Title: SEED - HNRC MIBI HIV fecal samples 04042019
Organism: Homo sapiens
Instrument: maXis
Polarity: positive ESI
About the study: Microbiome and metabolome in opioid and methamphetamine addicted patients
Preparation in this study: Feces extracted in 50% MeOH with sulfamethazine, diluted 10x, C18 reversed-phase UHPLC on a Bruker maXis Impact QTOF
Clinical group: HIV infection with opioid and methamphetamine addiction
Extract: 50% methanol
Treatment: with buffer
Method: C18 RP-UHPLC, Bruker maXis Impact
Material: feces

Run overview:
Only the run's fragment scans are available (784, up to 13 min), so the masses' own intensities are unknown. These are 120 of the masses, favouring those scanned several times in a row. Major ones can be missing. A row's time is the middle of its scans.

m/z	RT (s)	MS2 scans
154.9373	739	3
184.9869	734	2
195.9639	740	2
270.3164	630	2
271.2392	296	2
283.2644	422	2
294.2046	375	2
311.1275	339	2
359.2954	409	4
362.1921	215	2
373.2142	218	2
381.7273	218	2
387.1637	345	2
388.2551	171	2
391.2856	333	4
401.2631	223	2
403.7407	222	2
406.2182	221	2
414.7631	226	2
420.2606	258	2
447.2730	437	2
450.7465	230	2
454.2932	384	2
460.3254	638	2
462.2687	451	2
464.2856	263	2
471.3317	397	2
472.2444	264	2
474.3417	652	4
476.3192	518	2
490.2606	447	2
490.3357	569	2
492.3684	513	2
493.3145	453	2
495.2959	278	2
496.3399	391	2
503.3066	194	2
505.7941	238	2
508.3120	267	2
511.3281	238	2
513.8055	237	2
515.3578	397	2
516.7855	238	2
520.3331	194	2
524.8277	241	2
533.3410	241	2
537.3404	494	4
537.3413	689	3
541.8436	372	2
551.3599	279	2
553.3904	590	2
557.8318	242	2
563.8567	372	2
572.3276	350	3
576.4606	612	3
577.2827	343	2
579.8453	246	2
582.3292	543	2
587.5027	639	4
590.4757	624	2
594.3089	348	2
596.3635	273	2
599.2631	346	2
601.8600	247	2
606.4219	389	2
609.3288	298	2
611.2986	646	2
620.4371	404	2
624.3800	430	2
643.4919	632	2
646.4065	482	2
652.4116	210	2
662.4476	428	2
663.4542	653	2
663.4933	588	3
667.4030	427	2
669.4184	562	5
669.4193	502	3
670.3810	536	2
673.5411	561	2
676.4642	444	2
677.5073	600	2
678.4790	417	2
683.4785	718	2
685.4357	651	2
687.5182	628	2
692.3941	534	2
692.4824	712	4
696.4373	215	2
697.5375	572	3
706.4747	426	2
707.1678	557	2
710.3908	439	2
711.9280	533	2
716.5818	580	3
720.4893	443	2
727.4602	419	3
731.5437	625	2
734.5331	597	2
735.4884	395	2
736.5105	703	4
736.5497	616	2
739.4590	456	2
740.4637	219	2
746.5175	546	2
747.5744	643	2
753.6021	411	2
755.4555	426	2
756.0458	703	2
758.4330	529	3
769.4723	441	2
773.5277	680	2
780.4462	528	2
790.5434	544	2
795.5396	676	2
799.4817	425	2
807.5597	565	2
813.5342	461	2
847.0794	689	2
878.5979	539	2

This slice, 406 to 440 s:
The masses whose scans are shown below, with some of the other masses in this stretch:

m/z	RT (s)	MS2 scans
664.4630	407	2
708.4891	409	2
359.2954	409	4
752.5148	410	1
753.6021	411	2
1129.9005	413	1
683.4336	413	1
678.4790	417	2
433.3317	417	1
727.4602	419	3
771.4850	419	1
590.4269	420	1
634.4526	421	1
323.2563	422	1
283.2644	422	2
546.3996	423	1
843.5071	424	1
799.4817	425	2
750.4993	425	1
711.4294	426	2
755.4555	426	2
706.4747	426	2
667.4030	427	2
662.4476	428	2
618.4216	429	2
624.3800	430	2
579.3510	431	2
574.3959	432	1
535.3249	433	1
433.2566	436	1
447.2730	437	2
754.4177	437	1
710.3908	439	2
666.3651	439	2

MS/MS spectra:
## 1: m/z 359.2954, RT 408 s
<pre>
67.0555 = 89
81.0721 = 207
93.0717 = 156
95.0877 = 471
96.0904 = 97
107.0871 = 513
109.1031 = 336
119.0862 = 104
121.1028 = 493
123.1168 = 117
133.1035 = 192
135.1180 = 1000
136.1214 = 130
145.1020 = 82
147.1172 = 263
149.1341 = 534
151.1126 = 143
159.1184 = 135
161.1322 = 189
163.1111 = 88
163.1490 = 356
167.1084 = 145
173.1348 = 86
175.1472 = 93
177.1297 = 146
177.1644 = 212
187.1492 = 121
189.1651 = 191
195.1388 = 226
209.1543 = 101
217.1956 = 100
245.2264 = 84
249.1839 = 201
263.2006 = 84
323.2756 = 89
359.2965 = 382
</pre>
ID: [M+H-H2O]+ of C24H40O3; best candidate, uncertain: Lithocholic acid, CC(CCC(=O)O)C1CCC2C3CCC4CC(O)CCC4(C)C3CCC12C. (p = 0.60). Class: Steroids and steroid derivatives.
Candidates for C24H40O3 [M+H-H2O]+, with the chance of each:
- Lithocholic acid, CC(CCC(=O)O)C1CCC2C3CCC4CC(O)CCC4(C)C3CCC12C: 0.60
- CC(CCC(=O)O)C1CCC2C3CCC4CCCC(O)C4(C)C3CCC12C: 0.04
- 7alpha-Hydroxy-5beta-cholan-24-oic Acid, CC(CCC(=O)O)C1CCC2C3C(O)CC4CCCCC4(C)C3CCC12C: 0.03
- not listed: 0.33
Peak assignments:
- 359.2965 precursor
- 323.2756 C24H35+ (loss of 2 H2O)
- 217.1956 C16H25+ (loss of C8H14O2)
- 209.1543 C13H21O2+ (loss of C11H18)
- 195.1388 C12H19O2+ (loss of C12H20)
- 189.1651 C14H21+ (loss of C10H18O2)
- 187.1492 C14H19+ (loss of C10H20O2)
- 177.1644 C13H21+ (loss of C11H18O2)
- 177.1297 C12H17O+ (loss of C12H22O)
- 173.1348 C13H17+ (loss of C11H22O2)
- 167.1084 C10H15O2+ (loss of C14H24)
- 163.1490 C12H19+ (loss of C12H20O2)
- 159.1184 C12H15+
- 151.1126 C10H15O+
- 149.1341 C11H17+
- 147.1172 C11H15+
- 145.1020 C11H13+
- 135.1180 C10H15+
- 123.1168 C9H15+
- 121.1028 C9H13+
- 119.0862 C9H11+
- 107.0871 C8H11+
- 67.0555 C5H7+

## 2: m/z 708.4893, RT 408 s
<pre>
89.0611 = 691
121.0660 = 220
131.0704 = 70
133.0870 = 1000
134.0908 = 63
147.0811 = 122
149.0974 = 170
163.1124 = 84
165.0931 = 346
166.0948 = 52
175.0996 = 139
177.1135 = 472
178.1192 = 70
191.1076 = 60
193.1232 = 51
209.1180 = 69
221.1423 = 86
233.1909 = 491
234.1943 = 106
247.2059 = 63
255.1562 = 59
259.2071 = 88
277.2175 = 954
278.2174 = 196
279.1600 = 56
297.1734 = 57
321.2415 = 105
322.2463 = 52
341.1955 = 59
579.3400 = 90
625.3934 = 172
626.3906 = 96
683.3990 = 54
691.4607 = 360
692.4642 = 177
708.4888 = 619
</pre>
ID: By mass alone: 165.0931 C10H13O2+, 121.0660 C8H9O+, 89.0611 C4H9O2+. Commonly read as 89.0611 (polyethylene glycol unit), though other structures fit.

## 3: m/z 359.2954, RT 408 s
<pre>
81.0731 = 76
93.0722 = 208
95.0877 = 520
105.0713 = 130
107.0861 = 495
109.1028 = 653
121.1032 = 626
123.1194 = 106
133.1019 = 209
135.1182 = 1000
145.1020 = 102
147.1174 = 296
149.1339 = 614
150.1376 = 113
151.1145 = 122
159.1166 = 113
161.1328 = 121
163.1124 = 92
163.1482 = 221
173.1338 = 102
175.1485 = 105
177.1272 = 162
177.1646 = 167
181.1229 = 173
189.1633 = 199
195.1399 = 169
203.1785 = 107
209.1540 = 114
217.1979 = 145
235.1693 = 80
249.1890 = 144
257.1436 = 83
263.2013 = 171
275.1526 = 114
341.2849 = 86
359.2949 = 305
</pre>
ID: [M+H-H2O]+ of C24H40O3; best candidate, uncertain: Lithocholic acid, CC(CCC(=O)O)C1CCC2C3CCC4CC(O)CCC4(C)C3CCC12C. (p = 0.59). Class: Steroids and steroid derivatives.
Candidates for C24H40O3 [M+H-H2O]+, with the chance of each:
- Lithocholic acid, CC(CCC(=O)O)C1CCC2C3CCC4CC(O)CCC4(C)C3CCC12C: 0.59
- CC(CCC(=O)O)C1CCC2C3CCC4CCCC(O)C4(C)C3CCC12C: 0.04
- 7alpha-Hydroxy-5beta-cholan-24-oic Acid, CC(CCC(=O)O)C1CCC2C3C(O)CC4CCCCC4(C)C3CCC12C: 0.03
- not listed: 0.34
Peak assignments:
- 359.2949 precursor
- 341.2849 C24H37O+ (loss of H2O)
- 263.2013 C17H27O2+ (loss of C7H12)
- 217.1979 C16H25+ (loss of C8H14O2)
- 209.1540 C13H21O2+ (loss of C11H18)
- 195.1399 C12H19O2+ (loss of C12H20)
- 181.1229 C11H17O2+ (loss of C13H22)
- 177.1646 C13H21+ (loss of C11H18O2)
- 175.1485 C13H19+ (loss of C11H20O2)
- 173.1338 C13H17+ (loss of C11H22O2)
- 163.1124 C11H15O+ (loss of C13H24O)
- 161.1328 C12H17+ (loss of C12H22O2)
- 149.1339 C11H17+
- 147.1174 C11H15+
- 145.1020 C11H13+
- 135.1182 C10H15+
- 109.1028 C8H13+
- 107.0861 C8H11+
- 105.0713 C8H9+

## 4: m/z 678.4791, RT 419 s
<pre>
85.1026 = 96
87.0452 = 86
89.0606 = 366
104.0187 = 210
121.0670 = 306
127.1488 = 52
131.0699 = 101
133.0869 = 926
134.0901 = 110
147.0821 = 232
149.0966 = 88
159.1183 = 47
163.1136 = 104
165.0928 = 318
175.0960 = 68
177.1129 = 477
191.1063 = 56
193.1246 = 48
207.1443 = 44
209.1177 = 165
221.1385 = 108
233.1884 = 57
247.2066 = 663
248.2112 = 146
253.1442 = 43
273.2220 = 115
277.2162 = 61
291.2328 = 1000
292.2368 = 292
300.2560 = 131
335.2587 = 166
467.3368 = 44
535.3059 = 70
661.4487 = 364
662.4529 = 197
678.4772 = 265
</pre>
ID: [M+NH4]+ of C35H64O11; a weak lead is CCCCCCCCCc1ccc(OCCOCCOCCOCCOCCOCCOCCOCCOCCOCCO)cc1 or something close to it. (p = 0.51).
Candidates for C35H64O11 [M+NH4]+, with the chance of each:
- CCCCCCCCCc1ccc(OCCOCCOCCOCCOCCOCCOCCOCCOCCOCCO)cc1: 0.27
- CCCCCCC(C)(C)c1ccc(OCCOCCOCCOCCOCCOCCOCCOCCOCCOCCO)cc1: 0.16
- CC(C)CC(C)CC(C)c1ccc(OCCOCCOCCOCCOCCOCCOCCOCCOCCOCCO)cc1: 0.04
- not listed: 0.53
Peak assignments:
- 678.4772 precursor
- 662.4529 C34H64NO11+ (loss of CH4)
- 335.2587 C21H35O3+
- 300.2560 C17H34NO3+
- 291.2328 C19H31O2+
- 273.2220 C19H29O+
- 253.1442 C14H21O4+
- 247.2066 C17H27O+
- 221.1385 C10H21O5+
- 209.1177 C12H17O3+
- 193.1246 C12H17O2+
- 177.1129 C8H17O4+
- 165.0928 C10H13O2+
- 163.1136 C11H15O+
- 159.1183 C12H15+
- 149.0966 C10H13O+
- 147.0821 C10H11O+
- 127.1488 C9H19+
- 89.0606 C4H9O2+
- 87.0452 C4H7O2+
- 85.1026 C6H13+

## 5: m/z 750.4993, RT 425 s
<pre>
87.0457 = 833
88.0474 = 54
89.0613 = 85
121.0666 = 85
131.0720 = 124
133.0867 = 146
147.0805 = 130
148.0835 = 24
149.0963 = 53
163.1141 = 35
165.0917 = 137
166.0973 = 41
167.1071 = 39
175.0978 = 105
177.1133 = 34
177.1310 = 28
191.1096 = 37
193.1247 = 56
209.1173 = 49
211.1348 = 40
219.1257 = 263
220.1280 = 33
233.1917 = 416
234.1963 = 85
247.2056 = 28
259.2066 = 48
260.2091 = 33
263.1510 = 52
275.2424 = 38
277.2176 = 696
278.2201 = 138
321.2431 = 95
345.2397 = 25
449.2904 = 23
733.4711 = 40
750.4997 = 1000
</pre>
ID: By mass alone: 131.0720 C6H11O3+, 121.0666 C8H9O+, 89.0613 C4H9O2+.

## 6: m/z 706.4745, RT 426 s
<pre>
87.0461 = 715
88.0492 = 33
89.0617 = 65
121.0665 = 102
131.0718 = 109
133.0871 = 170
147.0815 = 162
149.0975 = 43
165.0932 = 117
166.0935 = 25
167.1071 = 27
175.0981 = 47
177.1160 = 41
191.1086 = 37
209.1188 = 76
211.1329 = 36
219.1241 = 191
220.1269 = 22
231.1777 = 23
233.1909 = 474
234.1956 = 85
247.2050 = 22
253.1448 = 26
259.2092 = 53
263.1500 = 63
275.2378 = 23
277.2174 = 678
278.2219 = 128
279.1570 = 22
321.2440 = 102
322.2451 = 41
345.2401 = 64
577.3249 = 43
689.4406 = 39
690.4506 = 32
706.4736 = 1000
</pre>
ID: Likely formula C36H64O12 ([M+NH4]+, ion C36H68NO12+). (p = 0.98).
Candidates for C36H64O12 [M+NH4]+, with the chance of each:
- CCCCCCCCc1ccc(OCCOCCOCCOCCOCCOCCOCCOCCOCCOCCOC(C)=O)cc1: 0.20
- CC(=O)OCCOCCOCCOCCOCCOCCOCCOCCOCCOCCOc1ccc(C(C)(C)CC(C)(C)C)cc1 (in silico): 0.13
- not listed: 0.67
Peak assignments:
- 706.4736 precursor
- 690.4506 C35H64NO12+ (loss of CH4)
- 577.3249 C28H49O12+ (loss of C8H19N)
- 321.2440 C20H33O3+
- 277.2174 C18H29O2+
- 263.1500 C12H23O6+
- 259.2092 C18H27O+
- 233.1909 C16H25O+
- 219.1241 C10H19O5+
- 209.1188 C12H17O3+
- 191.1086 C12H15O2+
- 175.0981 C8H15O4+
- 165.0932 C10H13O2+
- 149.0975 C10H13O+
- 147.0815 C10H11O+
- 131.0718 C6H11O3+
- 121.0665 C8H9O+

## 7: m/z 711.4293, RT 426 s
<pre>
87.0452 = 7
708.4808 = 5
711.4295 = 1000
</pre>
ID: Appears at about the same time as scan 6, and together they fit one molecule, C36H64O12, as [M+NH4]+ there and [M+Na]+ here. That would make the ion C36H64NaO12+.
Peak assignments:
- 711.4295 precursor
- 87.0452 C4H7O2+

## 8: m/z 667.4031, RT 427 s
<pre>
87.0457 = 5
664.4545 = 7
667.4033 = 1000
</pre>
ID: The ion is C34H60NaO11+. Another ion of the same compound would help confirm this.

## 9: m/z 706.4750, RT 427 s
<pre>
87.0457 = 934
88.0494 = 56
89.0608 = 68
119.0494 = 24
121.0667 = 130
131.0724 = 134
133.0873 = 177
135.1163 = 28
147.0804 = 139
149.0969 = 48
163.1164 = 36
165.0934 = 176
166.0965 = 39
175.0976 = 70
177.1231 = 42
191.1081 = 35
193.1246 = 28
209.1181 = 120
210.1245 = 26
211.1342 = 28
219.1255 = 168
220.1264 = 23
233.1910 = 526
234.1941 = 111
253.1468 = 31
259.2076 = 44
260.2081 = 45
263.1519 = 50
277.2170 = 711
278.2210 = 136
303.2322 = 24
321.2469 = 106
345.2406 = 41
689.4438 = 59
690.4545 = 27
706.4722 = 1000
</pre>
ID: By mass alone: 121.0667 C8H9O+, 89.0608 C4H9O2+, 87.0457 C4H7O2+.

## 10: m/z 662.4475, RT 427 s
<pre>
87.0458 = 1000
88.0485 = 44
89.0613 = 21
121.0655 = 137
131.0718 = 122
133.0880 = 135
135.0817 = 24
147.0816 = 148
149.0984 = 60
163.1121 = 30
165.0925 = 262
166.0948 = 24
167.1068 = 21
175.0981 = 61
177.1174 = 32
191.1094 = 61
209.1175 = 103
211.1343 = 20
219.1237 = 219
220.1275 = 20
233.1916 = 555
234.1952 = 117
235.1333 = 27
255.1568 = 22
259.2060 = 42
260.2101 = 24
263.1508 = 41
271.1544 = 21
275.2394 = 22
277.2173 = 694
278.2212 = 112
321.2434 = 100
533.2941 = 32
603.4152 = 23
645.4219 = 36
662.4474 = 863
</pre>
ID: The ion is C34H64NO11+. (p = 0.99).
Peak assignments:
- 662.4474 precursor
- 321.2434 C20H33O3+
- 277.2173 C18H29O2+
- 263.1508 C12H23O6+
- 259.2060 C18H27O+
- 233.1916 C16H25O+
- 219.1237 C10H19O5+
- 209.1175 C12H17O3+
- 175.0981 C8H15O4+
- 165.0925 C10H13O2+
- 147.0816 C10H11O+
- 131.0718 C6H11O3+
- 121.0655 C8H9O+

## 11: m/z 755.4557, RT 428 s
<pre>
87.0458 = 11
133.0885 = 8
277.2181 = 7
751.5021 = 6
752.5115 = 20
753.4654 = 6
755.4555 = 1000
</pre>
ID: The ion is C38H68NaO13+. Another ion of the same compound would help confirm this.

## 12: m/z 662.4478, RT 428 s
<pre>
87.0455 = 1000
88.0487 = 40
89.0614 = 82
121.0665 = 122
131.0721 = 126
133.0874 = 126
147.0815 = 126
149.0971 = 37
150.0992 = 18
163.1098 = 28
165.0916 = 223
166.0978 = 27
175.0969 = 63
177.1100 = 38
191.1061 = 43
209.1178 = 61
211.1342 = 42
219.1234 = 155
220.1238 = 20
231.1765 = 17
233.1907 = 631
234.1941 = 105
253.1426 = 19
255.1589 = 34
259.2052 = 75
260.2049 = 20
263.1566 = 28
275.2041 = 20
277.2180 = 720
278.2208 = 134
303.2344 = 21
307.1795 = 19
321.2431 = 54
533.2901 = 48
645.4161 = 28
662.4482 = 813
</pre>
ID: [M+NH4]+ of C34H60O11; a weak lead is CCCCCCCCc1ccc(OCCOCCOCCOCCOCCOCCOCCOCCOCCOC(C)=O)cc1 or something close to it. (p = 0.52).
Candidates for C34H60O11 [M+NH4]+, with the chance of each:
- CCCCCCCCc1ccc(OCCOCCOCCOCCOCCOCCOCCOCCOCCOC(C)=O)cc1: 0.22
- CC(=O)OCCOCCOCCOCCOCCOCCOCCOCCOCCOc1ccc(C(C)(C)CC(C)(C)C)cc1 (in silico): 0.06
- not listed: 0.72
Peak assignments:
- 662.4482 precursor
- 321.2431 C20H33O3+
- 277.2180 C18H29O2+
- 233.1907 C16H25O+
- 219.1234 C10H19O5+
- 211.1342 C12H19O3+
- 209.1178 C12H17O3+
- 175.0969 C8H15O4+
- 165.0916 C10H13O2+
- 147.0815 C10H11O+
- 131.0721 C6H11O3+
- 121.0665 C8H9O+
- 89.0614 C4H9O2+
- 87.0455 C4H7O2+

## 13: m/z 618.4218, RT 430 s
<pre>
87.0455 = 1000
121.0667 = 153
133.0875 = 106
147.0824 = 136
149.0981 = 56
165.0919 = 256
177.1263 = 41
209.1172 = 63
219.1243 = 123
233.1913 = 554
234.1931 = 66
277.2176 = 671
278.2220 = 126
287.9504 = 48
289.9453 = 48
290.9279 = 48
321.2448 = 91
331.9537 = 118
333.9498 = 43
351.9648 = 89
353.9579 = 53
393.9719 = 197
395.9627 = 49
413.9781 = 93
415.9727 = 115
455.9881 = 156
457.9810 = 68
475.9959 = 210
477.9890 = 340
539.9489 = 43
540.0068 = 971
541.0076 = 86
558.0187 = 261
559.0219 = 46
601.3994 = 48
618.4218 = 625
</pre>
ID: [M+NH4]+ of C32H56O10; best candidate, uncertain: CCCCCCCCc1ccc(OCCOCCOCCOCCOCCOCCOCCOCCOC(C)=O)cc1. (p = 0.62).
Candidates for C32H56O10 [M+NH4]+, with the chance of each:
- CCCCCCCCc1ccc(OCCOCCOCCOCCOCCOCCOCCOCCOC(C)=O)cc1: 0.62
- CCCCCCCCc1ccc(OCCOCCOCCOCCOCCOCCOCCOCCC(=O)OC)cc1: 0.04
- not listed: 0.34
Peak assignments:
- 618.4218 precursor
- 601.3994 C32H57O10+ (loss of NH3)
- 321.2448 C20H33O3+
- 277.2176 C18H29O2+
- 233.1913 C16H25O+
- 219.1243 C10H19O5+
- 165.0919 C10H13O2+
- 149.0981 C10H13O+
- 147.0824 C10H11O+
- 121.0667 C8H9O+
- 87.0455 C4H7O2+

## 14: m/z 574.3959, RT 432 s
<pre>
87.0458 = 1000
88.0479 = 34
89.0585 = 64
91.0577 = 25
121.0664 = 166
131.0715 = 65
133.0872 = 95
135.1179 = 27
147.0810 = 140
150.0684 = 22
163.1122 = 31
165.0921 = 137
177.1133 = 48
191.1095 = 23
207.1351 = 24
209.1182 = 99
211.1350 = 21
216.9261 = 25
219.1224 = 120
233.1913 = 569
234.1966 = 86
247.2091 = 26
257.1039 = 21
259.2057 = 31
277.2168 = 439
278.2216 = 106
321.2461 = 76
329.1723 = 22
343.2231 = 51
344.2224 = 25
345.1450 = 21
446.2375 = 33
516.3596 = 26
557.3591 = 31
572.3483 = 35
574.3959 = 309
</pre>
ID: Likely formula C30H52O9 ([M+NH4]+, ion C30H56NO9+). (p = 0.98).
Candidates for C30H52O9 [M+NH4]+, with the chance of each:
- CC(=O)OCCOCCOCCOCCOCCOCCOCCOc1ccc(C(C)(C)CC(C)(C)C)cc1 (in silico): 0.18
- CCCCCCCCc1ccc(OCCOCCOCCOCCOCCOCCOCCOC(C)=O)cc1: 0.17
- CCCCCCCCc1ccc(OCCOCCOCCOCCOCCOCCOCCOCC=O)cc1: 0.04
- not listed: 0.61
Peak assignments:
- 574.3959 precursor
- 321.2461 C20H33O3+
- 277.2168 C18H29O2+
- 233.1913 C16H25O+
- 209.1182 C12H17O3+
- 177.1133 C8H17O4+
- 165.0921 C10H13O2+
- 147.0810 C10H11O+
- 131.0715 C6H11O3+
- 121.0664 C8H9O+

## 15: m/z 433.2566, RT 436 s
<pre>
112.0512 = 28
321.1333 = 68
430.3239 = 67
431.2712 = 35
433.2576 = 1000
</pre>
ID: Tentative composition C23H38NaO6+.

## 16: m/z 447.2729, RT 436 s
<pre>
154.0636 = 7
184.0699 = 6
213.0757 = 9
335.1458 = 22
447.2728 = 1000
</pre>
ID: Tentative composition C24H40NaO6+. This scan alone may not settle the call.

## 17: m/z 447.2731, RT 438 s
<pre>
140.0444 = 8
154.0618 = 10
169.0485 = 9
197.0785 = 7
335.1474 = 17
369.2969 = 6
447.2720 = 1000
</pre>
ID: Tentative composition C24H40NaO6+. (p = 0.72).
Candidates for C24H40O6 [M+Na]+, with the chance of each:
- muqubilone, CC(=O)CCCC(C)(C)C(=O)CCC(C)=CCCC1(C)CCC(C(C)C(=O)O)OO1: 0.16
- dioctan-2-yl 2,5-dioxocyclohexane-1,4-dicarboxylate, CCCCCCC(C)OC(=O)C1CC(=O)C(C(=O)OC(C)CCCCCC)CC1=O: 0.07
- not listed: 0.77
Peak assignments:
- 447.2720 precursor
- 335.1474 C16H24NaO6+ (loss of C8H16)
- 169.0485 C6H10NaO4+

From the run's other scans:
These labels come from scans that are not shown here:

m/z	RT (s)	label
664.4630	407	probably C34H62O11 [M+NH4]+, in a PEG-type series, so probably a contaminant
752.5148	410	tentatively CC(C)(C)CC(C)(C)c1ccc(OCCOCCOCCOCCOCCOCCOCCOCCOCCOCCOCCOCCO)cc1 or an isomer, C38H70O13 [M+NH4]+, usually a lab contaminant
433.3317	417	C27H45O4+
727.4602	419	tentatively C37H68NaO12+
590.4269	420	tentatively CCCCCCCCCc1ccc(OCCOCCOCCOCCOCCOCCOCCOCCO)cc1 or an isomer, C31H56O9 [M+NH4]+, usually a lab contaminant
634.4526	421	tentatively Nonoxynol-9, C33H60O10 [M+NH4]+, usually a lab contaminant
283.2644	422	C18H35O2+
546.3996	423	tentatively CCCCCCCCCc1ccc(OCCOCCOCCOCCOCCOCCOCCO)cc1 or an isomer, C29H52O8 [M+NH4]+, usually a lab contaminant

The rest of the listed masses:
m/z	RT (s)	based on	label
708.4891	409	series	probably an ethoxylated polymer, one of a series 44.026 Da apart in neutral mass
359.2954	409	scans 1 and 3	tentatively Lithocholic acid, C24H40O3 [M+H-H2O]+
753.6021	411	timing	probably [2M+H]+ of the molecule that gives 359.2954 (tentatively Lithocholic acid)
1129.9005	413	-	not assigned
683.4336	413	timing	probably [M+Na]+ of the molecule that gives 678.4790 (C35H64O11), usually a lab contaminant
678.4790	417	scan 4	tentatively CCCCCCCCCc1ccc(OCCOCCOCCOCCOCCOCCOCCOCCOCCOCCO)cc1 or an isomer, C35H64O11 [M+NH4]+, usually a lab contaminant
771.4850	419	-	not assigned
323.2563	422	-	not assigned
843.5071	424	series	probably an ethoxylated polymer, one of a series 44.026 Da apart in neutral mass
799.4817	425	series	probably an ethoxylated polymer, one of a series 44.026 Da apart in neutral mass
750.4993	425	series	probably an ethoxylated polymer, one of a series 44.026 Da apart in neutral mass
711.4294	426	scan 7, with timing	probably [M+Na]+ of the molecule that gives 706.4747 (C36H64O12), in a PEG-type series, so probably a contaminant
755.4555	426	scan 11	probably C38H68NaO13+, in a PEG-type series, so probably a contaminant
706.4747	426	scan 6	probably C36H64O12 [M+NH4]+, in a PEG-type series, so probably a contaminant
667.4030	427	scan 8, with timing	probably [M+Na]+ of the molecule that gives 662.4476 (C34H60O11), usually a lab contaminant
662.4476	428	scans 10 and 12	tentatively CCCCCCCCc1ccc(OCCOCCOCCOCCOCCOCCOCCOCCOCCOC(C)=O)cc1 or an isomer, C34H60O11 [M+NH4]+, usually a lab contaminant
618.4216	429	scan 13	tentatively CCCCCCCCc1ccc(OCCOCCOCCOCCOCCOCCOCCOCCOC(C)=O)cc1, C32H56O10 [M+NH4]+, usually a lab contaminant
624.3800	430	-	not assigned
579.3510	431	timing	probably [M+Na]+ of the molecule that gives 574.3959 (C30H52O9), in a PEG-type series, so probably a contaminant
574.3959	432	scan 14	probably C30H52O9 [M+NH4]+, in a PEG-type series, so probably a contaminant
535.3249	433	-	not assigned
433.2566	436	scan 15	tentatively C23H38NaO6+
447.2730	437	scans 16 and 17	tentatively C24H40NaO6+
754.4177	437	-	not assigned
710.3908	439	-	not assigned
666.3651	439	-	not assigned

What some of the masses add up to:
- At 409 s, 2 masses probably come from one molecule, tentatively Lithocholic acid (C24H40O3): 359.2954 [M+H-H2O]+ and 753.6021 [2M+H]+.
- At 417 s, 2 masses probably come from one molecule, tentatively CCCCCCCCCc1ccc(OCCOCCOCCOCCOCCOCCOCCOCCOCCOCCO)cc1 or an isomer (C35H64O11), usually a lab contaminant: 678.4790 [M+NH4]+ and 683.4336 [M+Na]+.
- At 426 s, 2 masses probably come from one molecule, C36H64O12, in a PEG-type series, so probably a contaminant: 706.4747 [M+NH4]+ and 711.4294 [M+Na]+.
- At 428 s, 2 masses probably come from one molecule, tentatively CCCCCCCCc1ccc(OCCOCCOCCOCCOCCOCCOCCOCCOCCOC(C)=O)cc1 or an isomer (C34H60O11), usually a lab contaminant: 662.4476 [M+NH4]+ and 667.4030 [M+Na]+.
- At 432 s, 2 masses probably come from one molecule, C30H52O9, in a PEG-type series, so probably a contaminant: 574.3959 [M+NH4]+ and 579.3510 [M+Na]+.